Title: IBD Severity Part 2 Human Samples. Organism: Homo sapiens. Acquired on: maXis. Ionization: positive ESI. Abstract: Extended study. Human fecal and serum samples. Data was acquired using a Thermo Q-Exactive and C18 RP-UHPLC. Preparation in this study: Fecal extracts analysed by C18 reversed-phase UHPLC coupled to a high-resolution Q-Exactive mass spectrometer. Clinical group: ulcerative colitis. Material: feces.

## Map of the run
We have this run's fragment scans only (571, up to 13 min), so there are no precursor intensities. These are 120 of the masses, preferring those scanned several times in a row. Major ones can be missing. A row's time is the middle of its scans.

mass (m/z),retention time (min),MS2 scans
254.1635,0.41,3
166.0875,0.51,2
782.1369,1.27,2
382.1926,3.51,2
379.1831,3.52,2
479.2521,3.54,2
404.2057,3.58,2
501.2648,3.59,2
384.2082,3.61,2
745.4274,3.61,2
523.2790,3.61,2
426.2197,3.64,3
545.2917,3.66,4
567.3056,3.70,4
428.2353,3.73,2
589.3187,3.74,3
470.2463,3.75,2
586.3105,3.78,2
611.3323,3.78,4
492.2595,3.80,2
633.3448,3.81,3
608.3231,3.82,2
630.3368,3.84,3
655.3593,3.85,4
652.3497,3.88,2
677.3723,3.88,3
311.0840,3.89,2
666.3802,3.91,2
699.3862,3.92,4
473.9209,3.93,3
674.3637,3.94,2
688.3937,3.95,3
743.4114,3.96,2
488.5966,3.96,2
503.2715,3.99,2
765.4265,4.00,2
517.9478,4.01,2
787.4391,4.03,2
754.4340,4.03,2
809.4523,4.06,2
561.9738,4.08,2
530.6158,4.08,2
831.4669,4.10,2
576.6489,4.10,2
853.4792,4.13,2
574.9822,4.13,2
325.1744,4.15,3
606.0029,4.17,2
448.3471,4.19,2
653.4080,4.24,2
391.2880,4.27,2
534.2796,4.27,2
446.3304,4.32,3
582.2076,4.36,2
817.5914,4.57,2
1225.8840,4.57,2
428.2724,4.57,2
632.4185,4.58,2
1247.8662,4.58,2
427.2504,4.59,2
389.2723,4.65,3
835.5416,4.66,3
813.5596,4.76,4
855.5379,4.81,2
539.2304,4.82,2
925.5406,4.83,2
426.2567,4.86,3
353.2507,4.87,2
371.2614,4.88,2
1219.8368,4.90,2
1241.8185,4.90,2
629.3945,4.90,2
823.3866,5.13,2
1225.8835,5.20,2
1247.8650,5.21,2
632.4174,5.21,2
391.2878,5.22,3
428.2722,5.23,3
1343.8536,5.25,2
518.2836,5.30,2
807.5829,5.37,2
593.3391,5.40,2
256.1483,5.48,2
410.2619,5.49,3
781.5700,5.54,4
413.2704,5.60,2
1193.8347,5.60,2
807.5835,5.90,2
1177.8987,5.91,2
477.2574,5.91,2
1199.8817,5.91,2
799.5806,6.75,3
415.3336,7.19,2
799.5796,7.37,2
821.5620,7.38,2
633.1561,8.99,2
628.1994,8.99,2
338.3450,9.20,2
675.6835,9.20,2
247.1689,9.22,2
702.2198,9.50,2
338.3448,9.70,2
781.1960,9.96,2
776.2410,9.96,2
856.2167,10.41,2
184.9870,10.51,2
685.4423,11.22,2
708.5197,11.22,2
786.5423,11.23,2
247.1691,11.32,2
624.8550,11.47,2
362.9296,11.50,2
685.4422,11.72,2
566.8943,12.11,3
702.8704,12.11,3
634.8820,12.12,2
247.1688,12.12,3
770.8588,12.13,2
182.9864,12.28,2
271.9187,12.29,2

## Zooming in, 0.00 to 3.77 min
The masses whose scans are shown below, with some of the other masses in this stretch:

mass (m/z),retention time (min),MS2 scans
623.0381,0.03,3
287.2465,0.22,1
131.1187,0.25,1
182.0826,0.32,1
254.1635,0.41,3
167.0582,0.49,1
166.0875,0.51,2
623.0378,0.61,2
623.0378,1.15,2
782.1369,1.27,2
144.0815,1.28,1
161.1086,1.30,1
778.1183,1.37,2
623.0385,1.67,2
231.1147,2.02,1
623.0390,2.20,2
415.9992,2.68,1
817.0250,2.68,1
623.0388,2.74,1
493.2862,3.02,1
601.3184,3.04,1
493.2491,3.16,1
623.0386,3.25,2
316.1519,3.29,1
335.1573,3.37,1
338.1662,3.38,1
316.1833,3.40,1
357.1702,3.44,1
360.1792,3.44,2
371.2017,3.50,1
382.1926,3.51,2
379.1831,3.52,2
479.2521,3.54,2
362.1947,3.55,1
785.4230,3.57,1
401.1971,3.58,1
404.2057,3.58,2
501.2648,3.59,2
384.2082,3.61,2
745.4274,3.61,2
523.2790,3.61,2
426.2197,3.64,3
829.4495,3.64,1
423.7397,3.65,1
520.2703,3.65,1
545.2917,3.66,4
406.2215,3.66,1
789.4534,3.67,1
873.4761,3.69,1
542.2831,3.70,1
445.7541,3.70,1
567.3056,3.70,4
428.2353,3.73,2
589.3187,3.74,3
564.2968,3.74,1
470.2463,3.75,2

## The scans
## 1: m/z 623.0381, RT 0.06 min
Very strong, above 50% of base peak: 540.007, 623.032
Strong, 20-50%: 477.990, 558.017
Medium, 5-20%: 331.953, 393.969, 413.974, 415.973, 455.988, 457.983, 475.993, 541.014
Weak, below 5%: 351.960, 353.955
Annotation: Reads as inorganic or metal-containing ion. This scan alone may not settle the call.

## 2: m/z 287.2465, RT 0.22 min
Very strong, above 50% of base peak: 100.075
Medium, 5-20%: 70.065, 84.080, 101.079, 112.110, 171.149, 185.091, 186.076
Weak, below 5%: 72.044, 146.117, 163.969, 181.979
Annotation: Tentatively N1,N12-Diacetylspermine, CC(=O)NCCCNCCCCNCCCNC(C)=O (C14H30N4O2, [M+H]+).
Chance of each structure for C14H30N4O2 [M+H]+:
N1,N12-Diacetylspermine, CC(=O)NCCCNCCCCNCCCNC(C)=O, p=65%
something else, p=35%
Peak formulas, by exact mass:
171.149 = C9H19N2O+
146.117 = C7H16NO2+
100.075 = C5H10NO+
84.080 = C5H10N+
72.044 = C3H6NO+
70.065 = C4H8N+

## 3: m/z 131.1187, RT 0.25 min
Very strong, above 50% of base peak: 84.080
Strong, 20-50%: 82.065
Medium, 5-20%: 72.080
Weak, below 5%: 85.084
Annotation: C6H15N2O+; most likely C6H14N2O as [M+H]+. No structure assigned.
Peak formulas, by exact mass:
84.080 = C5H10N+ (loss of CH5NO)
82.065 = C5H8N+
72.080 = C4H10N+ (loss of C2H5NO)

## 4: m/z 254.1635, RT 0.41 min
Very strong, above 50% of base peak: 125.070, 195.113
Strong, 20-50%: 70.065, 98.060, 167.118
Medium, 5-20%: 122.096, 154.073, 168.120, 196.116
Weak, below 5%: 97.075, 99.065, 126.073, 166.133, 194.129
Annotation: Tentatively Verpacamide A, NC(N)=NCCCC1NC(=O)C2CCCN2C1=O or a related isomer (C11H19N5O2, [M+H]+).
Peak formulas, by exact mass:
195.113 = C10H15N2O2+ (loss of CH5N3)
167.118 = C9H15N2O+ (loss of C2H5N3O)
154.073 = C5H8N5O+
125.070 = C6H9N2O+
122.096 = C8H12N+
98.060 = C5H8NO+
70.065 = C4H8N+

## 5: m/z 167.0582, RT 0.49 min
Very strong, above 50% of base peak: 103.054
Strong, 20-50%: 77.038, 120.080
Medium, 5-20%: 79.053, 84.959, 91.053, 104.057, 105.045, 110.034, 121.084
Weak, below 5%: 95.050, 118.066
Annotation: Composition C6H7N4O2+; not identified further. Some main peaks are unassigned, so the spectrum may be mixed.

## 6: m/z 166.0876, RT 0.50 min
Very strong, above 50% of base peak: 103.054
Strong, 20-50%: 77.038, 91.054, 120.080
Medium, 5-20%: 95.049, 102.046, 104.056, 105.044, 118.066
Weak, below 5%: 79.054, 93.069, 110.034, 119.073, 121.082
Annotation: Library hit: Phenylalanine; C9H11NO2; [M+H]+; NC(Cc1ccccc1)C(=O)O. Class: Carboxylic acids and derivatives.
Peak formulas, by exact mass:
120.080 = C8H10N+ phenylalanine immonium
118.066 = C8H8N+ (loss of CH4O2)
103.054 = C8H7+ (loss of CH5NO2)
93.069 = C7H9+ (loss of C2H3NO2)
91.054 = C7H7+ benzyl/tropylium
79.054 = C6H7+ (loss of C3H5NO2)
77.038 = C6H5+ phenyl

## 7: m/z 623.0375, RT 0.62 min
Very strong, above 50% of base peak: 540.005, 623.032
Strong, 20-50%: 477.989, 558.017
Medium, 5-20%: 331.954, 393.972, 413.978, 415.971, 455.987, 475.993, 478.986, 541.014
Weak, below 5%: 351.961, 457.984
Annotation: Reads as inorganic or metal-containing ion. This scan alone may not settle the call.

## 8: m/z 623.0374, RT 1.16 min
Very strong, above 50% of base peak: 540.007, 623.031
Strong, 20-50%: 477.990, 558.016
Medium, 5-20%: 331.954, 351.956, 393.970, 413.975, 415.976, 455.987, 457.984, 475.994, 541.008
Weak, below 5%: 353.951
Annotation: Reads as inorganic or metal-containing ion. This scan alone may not settle the call.

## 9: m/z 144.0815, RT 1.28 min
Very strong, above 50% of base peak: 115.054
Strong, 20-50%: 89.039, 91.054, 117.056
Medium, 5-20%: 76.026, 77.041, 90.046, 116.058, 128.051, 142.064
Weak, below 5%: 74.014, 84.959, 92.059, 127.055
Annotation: Composition C10H10N+; not identified further. Class: Indoles and derivatives.
Peak formulas, by exact mass:
117.056 = C8H7N+•
115.054 = C9H7+ (loss of CH3N)
91.054 = C7H7+ (loss of C3H3N)
90.046 = C7H6+•
89.039 = C7H5+ (loss of C3H5N)

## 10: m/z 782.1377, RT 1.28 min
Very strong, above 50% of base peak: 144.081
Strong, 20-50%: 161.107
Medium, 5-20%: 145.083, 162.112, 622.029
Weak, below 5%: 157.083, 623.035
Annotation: By mass alone: 161.107 C10H13N2+, 144.081 C10H10N+. Formula: undetermined. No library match.

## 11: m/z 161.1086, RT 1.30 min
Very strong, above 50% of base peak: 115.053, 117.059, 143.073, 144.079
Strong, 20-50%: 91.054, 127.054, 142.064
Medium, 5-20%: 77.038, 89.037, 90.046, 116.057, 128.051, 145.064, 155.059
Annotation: Composition C10H13N2+; not identified further. Another ion of the same compound would help confirm this.
Peak formulas, by exact mass:
144.079 = C10H10N+ (loss of NH3)
143.073 = C10H9N+•
115.053 = C9H7+ (loss of CH6N2)
91.054 = C7H7+ (loss of C3H6N2)
89.037 = C7H5+ (loss of C3H8N2)
77.038 = C6H5+ (loss of C4H8N2)

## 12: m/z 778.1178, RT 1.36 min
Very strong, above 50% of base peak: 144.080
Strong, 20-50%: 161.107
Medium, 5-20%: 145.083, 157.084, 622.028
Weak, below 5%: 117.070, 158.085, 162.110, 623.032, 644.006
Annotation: By mass alone: 161.107 C10H13N2+, 144.080 C10H10N+. Formula: undetermined. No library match.

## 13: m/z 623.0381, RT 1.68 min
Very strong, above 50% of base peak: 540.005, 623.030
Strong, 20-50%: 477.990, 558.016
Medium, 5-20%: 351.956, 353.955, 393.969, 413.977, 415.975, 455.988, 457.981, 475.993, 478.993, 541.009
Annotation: Reads as inorganic or metal-containing ion. This scan alone may not settle the call.

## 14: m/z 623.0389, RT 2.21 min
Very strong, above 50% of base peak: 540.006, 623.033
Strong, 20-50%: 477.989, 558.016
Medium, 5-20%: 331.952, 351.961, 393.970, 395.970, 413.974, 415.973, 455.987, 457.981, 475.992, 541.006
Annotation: Reads as inorganic or metal-containing ion. This scan alone may not settle the call.

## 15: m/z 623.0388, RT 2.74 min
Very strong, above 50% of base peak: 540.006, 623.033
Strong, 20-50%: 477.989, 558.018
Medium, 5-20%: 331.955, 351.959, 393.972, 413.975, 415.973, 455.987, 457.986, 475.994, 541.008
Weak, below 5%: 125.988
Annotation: Reads as inorganic or metal-containing ion. This scan alone may not settle the call.

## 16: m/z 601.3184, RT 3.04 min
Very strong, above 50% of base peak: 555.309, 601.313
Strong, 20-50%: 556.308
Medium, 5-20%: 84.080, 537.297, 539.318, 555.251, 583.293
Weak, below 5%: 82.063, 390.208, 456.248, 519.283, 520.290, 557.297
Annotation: Precursor loses CH2O2 + H2O to 537.297. By mass alone: 84.080 C5H10N+. Formula: undetermined. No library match.

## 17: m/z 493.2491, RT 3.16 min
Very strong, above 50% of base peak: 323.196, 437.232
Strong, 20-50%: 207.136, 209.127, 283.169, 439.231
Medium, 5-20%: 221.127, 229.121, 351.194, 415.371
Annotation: Ranked ion formulas (unconfirmed): C27H33N4O5+, score 0.17. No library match.

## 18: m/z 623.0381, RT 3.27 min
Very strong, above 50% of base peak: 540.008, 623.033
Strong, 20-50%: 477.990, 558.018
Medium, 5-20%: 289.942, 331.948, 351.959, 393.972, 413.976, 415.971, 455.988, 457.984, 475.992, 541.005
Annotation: Reads as inorganic or metal-containing ion. This scan alone may not settle the call.

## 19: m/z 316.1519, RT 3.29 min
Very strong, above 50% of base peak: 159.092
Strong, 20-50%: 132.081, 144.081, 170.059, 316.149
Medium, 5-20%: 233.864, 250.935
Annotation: By mass alone: 159.092 C10H11N2+, 144.081 C10H10N+, 132.081 C9H10N+. Ranked ion formulas (unconfirmed): C17H22N3OS+, score 0.09. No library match.

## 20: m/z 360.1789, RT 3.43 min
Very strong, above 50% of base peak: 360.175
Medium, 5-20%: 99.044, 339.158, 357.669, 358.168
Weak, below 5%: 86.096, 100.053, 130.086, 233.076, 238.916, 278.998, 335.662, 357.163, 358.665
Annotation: By mass alone: 130.086 C6H12NO2+, 99.044 C5H7O2+, 86.096 C5H12N+. Formula: undetermined. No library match.

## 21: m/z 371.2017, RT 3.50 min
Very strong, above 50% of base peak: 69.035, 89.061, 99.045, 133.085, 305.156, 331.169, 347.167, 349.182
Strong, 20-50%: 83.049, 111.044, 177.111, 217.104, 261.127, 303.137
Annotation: By mass alone: 111.044 C6H7O2+, 83.049 C5H7O+. Formula: undetermined. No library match.

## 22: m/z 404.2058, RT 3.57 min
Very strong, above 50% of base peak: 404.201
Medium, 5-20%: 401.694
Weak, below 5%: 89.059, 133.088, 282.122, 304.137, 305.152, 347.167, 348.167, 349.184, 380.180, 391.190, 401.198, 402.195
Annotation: By mass alone: 89.059 C4H9O2+. Formula: undetermined. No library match.

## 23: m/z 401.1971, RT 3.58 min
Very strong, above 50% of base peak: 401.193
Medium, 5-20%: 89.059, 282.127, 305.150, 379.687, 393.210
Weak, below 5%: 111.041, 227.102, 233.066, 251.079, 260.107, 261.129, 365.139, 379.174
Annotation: Ion formula probably C21H30NaO6+.

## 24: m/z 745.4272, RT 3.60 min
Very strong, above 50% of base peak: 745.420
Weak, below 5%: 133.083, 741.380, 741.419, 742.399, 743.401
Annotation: Ion formula probably C32H66NaO17+. Another ion of the same compound would help confirm this.

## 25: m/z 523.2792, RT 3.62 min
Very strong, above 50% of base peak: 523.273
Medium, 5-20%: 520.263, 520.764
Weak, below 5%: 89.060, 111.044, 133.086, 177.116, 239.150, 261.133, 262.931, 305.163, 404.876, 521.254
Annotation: By mass alone: 133.086 C6H13O3+, 111.044 C6H7O2+, 89.060 C4H9O2+. Formula: undetermined. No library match.

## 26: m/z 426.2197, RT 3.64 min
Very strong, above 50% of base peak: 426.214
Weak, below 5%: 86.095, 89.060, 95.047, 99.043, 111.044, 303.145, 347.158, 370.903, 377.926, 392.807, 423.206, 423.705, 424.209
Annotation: By mass alone: 111.044 C6H7O2+, 89.060 C4H9O2+. Formula: undetermined. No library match.

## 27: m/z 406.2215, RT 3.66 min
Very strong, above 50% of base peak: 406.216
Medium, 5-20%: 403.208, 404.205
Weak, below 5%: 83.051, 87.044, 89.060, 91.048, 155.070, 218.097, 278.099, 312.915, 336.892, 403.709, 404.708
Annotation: By mass alone: 89.060 C4H9O2+, 87.044 C4H7O2+. Formula: undetermined. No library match.

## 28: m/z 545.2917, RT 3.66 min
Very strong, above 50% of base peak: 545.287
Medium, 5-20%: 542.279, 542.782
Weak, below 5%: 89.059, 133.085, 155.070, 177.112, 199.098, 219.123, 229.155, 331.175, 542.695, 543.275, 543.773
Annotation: By mass alone: 155.070 C8H11O3+, 89.059 C4H9O2+. Formula: undetermined. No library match.

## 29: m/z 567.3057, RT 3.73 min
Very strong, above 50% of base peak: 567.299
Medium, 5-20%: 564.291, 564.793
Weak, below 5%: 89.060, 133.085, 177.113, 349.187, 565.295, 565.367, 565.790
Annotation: By mass alone: 133.085 C6H13O3+, 89.060 C4H9O2+. Formula: undetermined. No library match.

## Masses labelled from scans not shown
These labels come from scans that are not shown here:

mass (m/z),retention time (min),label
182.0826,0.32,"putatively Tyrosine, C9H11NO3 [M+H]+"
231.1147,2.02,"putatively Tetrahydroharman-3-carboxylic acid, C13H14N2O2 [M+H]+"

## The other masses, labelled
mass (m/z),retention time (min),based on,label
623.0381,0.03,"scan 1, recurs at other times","probably an inorganic or metal-containing ion (perhaps background, or a peak's tail)"
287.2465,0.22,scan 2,"tentatively N1,N12-Diacetylspermine, C14H30N4O2 [M+H]+"
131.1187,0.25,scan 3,probably C6H14N2O [M+H]+
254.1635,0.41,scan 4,"tentatively Verpacamide A or an isomer, C11H19N5O2 [M+H]+"
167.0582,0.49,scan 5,probably C6H7N4O2+ (the spectrum may be mixed)
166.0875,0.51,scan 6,"putatively Phenylalanine, C9H11NO2 [M+H]+"
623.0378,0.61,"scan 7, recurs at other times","probably an inorganic or metal-containing ion (perhaps background, or a peak's tail)"
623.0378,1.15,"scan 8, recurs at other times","probably an inorganic or metal-containing ion (perhaps background, or a peak's tail)"
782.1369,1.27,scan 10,unlabelled
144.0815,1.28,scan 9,C10H10N+
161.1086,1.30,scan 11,probably C10H13N2+
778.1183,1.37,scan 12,unlabelled
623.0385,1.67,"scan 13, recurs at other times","probably an inorganic or metal-containing ion (perhaps background, or a peak's tail)"
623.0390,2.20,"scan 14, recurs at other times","probably an inorganic or metal-containing ion (perhaps background, or a peak's tail)"
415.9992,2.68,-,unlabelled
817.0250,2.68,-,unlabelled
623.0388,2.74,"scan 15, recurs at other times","probably an inorganic or metal-containing ion (perhaps background, or a peak's tail)"
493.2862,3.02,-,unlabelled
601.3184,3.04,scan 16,unlabelled
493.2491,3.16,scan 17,unlabelled
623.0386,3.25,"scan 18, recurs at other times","probably an inorganic or metal-containing ion (perhaps background, or a peak's tail)"
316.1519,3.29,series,"likely an ethoxylated polymer, one of a series with steps of C2H4O"
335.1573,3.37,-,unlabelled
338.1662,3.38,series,"likely an ethoxylated polymer, one of a series with steps of C2H4O"
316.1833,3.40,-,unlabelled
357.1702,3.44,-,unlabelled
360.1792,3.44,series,"likely an ethoxylated polymer, one of a series with steps of C2H4O"
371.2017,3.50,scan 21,unlabelled
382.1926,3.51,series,"likely an ethoxylated polymer, one of a series with steps of C2H4O"
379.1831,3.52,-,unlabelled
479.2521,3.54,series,"likely an ethoxylated polymer, one of a series with steps of C2H4O"
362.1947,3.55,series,"likely an ethoxylated polymer, one of a series with steps of C2H4O"
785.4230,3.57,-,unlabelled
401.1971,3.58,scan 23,tentatively C21H30NaO6+
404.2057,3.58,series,"likely an ethoxylated polymer, one of a series with steps of C2H4O"
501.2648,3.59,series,"likely an ethoxylated polymer, one of a series with steps of C2H4O"
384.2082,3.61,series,"likely an ethoxylated polymer, one of a series with steps of C2H4O"
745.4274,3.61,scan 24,tentatively C32H66NaO17+
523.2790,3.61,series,"likely an ethoxylated polymer, one of a series with steps of C2H4O"
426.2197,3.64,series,"likely an ethoxylated polymer, one of a series with steps of C2H4O"
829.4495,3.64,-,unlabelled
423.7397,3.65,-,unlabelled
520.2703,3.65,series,"likely an ethoxylated polymer, one of a series with steps of C2H4O"
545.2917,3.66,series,"likely an ethoxylated polymer, one of a series with steps of C2H4O"
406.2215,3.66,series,"likely an ethoxylated polymer, one of a series with steps of C2H4O"
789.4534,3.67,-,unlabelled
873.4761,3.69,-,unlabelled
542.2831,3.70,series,"likely an ethoxylated polymer, one of a series with steps of C2H4O"
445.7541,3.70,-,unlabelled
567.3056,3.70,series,"likely an ethoxylated polymer, one of a series with steps of C2H4O"
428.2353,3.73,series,"likely an ethoxylated polymer, one of a series with steps of C2H4O"
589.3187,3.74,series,"likely an ethoxylated polymer, one of a series with steps of C2H4O"
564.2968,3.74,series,"likely an ethoxylated polymer, one of a series with steps of C2H4O"
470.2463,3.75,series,"likely an ethoxylated polymer, one of a series with steps of C2H4O"